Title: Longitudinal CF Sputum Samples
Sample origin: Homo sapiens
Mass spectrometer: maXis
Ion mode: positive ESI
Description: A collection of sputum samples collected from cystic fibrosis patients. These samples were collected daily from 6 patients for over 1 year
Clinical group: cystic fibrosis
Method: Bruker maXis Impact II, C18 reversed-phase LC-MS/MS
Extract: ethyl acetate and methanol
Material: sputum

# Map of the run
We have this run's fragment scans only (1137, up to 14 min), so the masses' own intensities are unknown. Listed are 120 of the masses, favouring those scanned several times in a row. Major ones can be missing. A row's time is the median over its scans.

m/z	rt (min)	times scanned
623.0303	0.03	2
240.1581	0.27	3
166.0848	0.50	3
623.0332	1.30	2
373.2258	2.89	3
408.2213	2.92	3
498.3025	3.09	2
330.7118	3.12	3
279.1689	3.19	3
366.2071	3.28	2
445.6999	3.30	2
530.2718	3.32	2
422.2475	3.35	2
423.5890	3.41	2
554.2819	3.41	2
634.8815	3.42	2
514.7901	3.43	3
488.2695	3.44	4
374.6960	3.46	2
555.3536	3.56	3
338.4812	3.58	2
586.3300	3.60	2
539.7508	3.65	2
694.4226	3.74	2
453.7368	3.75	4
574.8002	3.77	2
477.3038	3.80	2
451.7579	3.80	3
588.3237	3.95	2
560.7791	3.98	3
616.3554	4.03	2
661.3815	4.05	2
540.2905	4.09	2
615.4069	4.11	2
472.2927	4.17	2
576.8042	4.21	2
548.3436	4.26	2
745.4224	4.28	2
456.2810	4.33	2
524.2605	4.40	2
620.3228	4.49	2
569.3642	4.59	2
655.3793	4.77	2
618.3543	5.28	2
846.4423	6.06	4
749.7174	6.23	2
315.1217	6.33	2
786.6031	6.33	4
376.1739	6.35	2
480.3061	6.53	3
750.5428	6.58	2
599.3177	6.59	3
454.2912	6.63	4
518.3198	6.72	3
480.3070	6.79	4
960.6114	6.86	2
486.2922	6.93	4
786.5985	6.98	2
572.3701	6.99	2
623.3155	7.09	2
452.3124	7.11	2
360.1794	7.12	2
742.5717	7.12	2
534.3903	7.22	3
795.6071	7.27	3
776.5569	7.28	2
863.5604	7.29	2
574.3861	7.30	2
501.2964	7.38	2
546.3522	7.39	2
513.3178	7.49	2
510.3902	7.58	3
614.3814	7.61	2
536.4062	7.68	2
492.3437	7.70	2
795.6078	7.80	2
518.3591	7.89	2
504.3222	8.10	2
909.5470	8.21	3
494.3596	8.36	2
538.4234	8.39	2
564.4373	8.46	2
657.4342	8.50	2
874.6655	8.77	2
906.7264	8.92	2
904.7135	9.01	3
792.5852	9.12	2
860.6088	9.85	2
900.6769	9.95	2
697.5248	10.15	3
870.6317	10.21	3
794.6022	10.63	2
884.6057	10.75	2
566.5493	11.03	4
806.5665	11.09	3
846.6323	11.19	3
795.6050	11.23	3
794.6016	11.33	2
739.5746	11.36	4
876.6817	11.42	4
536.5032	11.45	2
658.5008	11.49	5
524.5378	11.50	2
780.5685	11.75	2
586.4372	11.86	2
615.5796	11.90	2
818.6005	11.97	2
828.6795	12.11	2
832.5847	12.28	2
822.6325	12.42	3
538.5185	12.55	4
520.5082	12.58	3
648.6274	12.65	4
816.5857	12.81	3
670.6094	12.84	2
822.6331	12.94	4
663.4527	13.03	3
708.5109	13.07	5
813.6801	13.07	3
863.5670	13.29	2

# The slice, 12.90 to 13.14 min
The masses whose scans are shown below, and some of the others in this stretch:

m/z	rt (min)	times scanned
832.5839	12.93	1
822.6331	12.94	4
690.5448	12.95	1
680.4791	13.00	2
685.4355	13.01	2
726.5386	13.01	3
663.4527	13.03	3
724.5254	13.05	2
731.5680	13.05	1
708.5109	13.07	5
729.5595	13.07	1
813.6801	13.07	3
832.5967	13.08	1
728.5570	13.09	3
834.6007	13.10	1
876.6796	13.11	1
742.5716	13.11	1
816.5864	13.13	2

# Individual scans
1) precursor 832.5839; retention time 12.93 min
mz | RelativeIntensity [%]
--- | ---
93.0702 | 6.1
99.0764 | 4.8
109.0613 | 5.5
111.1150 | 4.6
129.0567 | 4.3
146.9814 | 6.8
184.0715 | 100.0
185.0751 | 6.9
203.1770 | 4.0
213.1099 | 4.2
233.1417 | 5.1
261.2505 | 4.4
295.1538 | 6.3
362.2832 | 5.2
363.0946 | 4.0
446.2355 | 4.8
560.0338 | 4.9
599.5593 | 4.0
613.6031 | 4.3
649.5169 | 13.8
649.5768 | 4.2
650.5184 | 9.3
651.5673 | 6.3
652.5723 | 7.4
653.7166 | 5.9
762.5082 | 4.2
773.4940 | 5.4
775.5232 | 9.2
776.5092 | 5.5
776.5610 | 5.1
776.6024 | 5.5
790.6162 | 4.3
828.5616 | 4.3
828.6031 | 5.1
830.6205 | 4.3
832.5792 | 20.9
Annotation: Probably PC 40:7, C48H82NO8P, as [M+H]+.
Fragment ions: 111.1150 C8H15+; 203.1770 C15H23+; 213.1099 C11H17O4+; 362.2832 C26H36N+; 775.5232 C45H76O8P+ (loss of C3H7N); 832.5792 C48H83NO8P+ precursor

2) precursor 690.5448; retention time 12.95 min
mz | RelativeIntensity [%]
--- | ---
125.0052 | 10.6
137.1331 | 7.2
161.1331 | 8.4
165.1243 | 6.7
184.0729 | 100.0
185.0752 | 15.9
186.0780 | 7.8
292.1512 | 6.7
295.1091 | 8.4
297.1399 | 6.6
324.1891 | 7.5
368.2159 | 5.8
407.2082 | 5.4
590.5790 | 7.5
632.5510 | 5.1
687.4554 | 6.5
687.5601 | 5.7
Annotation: Level 3: PC O-30:1 | C38H76NO7P | [M+H]+.
Fragment ions: 292.1512 C16H22NO4+; 324.1891 C14H31NO5P+; 368.2159 C16H35NO6P+

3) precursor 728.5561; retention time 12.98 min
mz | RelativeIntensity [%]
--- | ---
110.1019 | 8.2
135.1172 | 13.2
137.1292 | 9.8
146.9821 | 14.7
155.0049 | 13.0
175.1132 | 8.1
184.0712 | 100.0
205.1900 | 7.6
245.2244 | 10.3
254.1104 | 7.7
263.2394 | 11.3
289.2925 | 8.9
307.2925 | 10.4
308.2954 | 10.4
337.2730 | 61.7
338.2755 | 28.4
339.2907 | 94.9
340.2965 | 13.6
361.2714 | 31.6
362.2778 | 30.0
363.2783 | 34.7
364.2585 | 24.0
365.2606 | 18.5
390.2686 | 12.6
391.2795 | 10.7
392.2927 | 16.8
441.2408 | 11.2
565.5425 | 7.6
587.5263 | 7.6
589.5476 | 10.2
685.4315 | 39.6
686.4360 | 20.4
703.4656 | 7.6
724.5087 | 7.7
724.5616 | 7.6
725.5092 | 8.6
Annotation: Probably PE O-36:3, C41H78NO7P, as [M+H]+.
Fragment ions: 146.9821 C4H4O4P+; 245.2244 C18H29+; 339.2907 C24H37N+•; 361.2714 C23H37O3+; 362.2778 C19H41NO3P+; 391.2795 C24H39O4+; 392.2927 C27H38NO+; 589.5476 C39H73O3+

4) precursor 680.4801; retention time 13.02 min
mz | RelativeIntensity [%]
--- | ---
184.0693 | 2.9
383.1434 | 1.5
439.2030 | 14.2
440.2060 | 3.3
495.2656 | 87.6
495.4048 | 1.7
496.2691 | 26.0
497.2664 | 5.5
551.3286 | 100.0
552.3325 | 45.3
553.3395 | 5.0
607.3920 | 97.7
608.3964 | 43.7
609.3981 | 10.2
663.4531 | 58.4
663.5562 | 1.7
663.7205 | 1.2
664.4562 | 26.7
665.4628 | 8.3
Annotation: Tentative composition C42H67NO4P+.

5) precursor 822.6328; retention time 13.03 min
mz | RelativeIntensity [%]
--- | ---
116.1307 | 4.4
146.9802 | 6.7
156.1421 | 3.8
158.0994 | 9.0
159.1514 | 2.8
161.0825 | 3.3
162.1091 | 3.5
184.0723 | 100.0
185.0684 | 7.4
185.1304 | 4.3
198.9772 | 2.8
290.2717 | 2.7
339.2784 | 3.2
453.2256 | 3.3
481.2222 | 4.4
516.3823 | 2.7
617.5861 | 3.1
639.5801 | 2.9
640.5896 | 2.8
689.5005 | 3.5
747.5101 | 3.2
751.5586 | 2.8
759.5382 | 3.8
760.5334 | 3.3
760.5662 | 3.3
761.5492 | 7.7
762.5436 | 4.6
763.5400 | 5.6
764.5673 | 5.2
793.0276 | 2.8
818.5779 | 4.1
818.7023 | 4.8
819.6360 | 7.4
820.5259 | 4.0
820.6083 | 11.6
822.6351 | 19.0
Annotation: C48H89NO7P+; most likely C48H88NO7P as [M+H]+. No structure assigned.
Fragment ions: 185.1304 C14H17+; 822.6351 C48H89NO7P+ precursor

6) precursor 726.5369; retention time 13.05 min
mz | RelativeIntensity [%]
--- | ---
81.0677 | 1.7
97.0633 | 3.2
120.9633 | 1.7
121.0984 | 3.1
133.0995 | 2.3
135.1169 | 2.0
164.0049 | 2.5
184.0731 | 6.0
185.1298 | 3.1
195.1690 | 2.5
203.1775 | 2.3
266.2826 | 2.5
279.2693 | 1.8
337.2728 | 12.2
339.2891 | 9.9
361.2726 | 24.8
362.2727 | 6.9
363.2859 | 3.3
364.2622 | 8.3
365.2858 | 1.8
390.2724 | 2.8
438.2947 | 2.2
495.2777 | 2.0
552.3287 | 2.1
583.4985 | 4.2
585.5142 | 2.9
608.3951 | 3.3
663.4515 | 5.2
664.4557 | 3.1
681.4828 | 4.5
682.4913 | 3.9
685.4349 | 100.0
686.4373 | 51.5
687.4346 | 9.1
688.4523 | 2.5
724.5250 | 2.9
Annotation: Tentative composition C41H77NO7P+. A better scan would help confirm this. Some main peaks are unassigned, so the spectrum may be mixed.

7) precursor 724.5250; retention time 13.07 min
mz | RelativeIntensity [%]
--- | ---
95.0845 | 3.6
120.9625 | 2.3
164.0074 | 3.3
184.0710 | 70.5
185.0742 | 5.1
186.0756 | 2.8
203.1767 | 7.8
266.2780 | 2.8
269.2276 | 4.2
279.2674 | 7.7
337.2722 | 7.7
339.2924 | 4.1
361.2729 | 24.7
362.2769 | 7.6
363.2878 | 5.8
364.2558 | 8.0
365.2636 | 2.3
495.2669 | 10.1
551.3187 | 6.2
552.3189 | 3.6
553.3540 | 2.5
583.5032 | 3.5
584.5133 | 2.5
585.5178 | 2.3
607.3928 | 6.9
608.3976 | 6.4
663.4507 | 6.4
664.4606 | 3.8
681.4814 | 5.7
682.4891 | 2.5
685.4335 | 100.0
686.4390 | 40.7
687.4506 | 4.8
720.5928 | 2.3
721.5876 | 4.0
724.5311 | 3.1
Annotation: Ion formula C39H76NNaO7P+; adduct and structure open. This ion alone may not settle the call. Some main peaks are unassigned, so the spectrum may be mixed.

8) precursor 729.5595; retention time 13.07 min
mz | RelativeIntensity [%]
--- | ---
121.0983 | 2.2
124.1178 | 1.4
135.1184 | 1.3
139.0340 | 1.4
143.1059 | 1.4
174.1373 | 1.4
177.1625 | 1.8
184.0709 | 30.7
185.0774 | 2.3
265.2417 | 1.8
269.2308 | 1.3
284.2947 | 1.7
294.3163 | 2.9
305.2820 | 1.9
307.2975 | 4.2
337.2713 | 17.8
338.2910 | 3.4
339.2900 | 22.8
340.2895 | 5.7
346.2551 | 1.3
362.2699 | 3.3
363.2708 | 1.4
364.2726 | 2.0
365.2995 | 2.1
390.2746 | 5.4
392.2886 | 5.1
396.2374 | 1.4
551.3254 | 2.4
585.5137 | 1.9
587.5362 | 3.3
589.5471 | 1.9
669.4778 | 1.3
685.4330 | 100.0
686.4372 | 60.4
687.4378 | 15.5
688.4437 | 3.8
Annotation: Tentative composition C41H79NO7P+. What was isolated is the M+1 isotope of that ion.

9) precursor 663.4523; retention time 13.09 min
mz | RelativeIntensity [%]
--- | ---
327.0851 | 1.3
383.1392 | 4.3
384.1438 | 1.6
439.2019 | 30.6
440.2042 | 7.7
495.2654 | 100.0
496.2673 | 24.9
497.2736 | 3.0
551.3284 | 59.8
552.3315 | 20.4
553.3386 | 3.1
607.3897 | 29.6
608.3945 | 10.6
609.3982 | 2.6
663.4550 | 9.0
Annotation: Ion formula C42H64O4P+; adduct and structure open.

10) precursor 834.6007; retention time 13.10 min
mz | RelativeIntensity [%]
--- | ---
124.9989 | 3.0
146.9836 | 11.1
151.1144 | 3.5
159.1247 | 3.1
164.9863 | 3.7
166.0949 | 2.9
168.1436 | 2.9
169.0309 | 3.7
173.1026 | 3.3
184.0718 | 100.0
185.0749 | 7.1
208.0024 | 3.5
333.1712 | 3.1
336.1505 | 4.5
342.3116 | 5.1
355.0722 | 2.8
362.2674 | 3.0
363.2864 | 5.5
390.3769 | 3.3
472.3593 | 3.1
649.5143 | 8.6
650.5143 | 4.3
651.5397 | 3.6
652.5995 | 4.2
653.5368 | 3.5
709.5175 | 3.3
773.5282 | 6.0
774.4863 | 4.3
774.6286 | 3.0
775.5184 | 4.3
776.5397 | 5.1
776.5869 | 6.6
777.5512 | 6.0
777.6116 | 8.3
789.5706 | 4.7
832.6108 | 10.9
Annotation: Probably PC 40:6, C48H84NO8P, as [M+H]+.
Fragment ions: 146.9836 C4H4O4P+; 342.3116 C24H40N+; 363.2864 C23H39O3+; 652.5995 C44H78NO2+; 775.5184 C45H76O8P+ (loss of C3H9N); 776.5869 C46H83NO6P+ (loss of C2H2O2); 789.5706 C47H82O7P+ (loss of CH3NO)

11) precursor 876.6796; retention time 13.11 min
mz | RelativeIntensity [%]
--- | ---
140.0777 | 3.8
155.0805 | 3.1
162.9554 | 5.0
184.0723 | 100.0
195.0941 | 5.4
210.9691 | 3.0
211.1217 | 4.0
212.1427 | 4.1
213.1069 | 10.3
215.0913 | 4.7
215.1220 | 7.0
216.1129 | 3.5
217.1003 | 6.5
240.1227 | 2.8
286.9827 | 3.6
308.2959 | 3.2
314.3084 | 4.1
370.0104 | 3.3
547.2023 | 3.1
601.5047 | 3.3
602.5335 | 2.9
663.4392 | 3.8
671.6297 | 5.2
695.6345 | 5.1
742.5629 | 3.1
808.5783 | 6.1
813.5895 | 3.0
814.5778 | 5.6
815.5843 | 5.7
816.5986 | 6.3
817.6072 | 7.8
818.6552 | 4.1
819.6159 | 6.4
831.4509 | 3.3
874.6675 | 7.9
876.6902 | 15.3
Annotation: Probably PC O-44:6, C52H94NO7P, as [M+H]+.
Fragment ions: 212.1427 C15H18N+; 217.1003 C17H13+; 671.6297 C45H83O3+; 817.6072 C49H86O7P+ (loss of C3H9N); 819.6159 C49H88O7P+ (loss of C3H7N)

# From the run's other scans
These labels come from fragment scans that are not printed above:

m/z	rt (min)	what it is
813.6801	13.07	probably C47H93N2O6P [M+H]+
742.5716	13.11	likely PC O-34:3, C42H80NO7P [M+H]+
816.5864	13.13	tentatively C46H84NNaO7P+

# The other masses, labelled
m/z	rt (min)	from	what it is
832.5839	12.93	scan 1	likely PC 40:7, C48H82NO8P [M+H]+
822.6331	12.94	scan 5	probably C48H88NO7P [M+H]+
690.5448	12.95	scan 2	PC O-30:1, C38H76NO7P [M+H]+
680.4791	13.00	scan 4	tentatively C42H67NO4P+
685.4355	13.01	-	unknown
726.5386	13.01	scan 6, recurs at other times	tentatively C41H77NO7P+ (the spectrum may be mixed) (perhaps background, or a peak's tail)
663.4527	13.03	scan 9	probably C42H64O4P+
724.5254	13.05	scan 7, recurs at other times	probably C39H76NNaO7P+ (the spectrum may be mixed) (perhaps background, or a peak's tail)
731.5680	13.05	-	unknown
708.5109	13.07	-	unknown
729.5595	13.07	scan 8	perhaps an isotope peak of C41H79NO7P+
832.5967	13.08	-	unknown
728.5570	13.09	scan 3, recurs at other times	likely PE O-36:3, C41H78NO7P [M+H]+ (perhaps background, or a peak's tail)
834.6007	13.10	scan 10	likely PC 40:6, C48H84NO8P [M+H]+
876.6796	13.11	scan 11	likely PC O-44:6, C52H94NO7P [M+H]+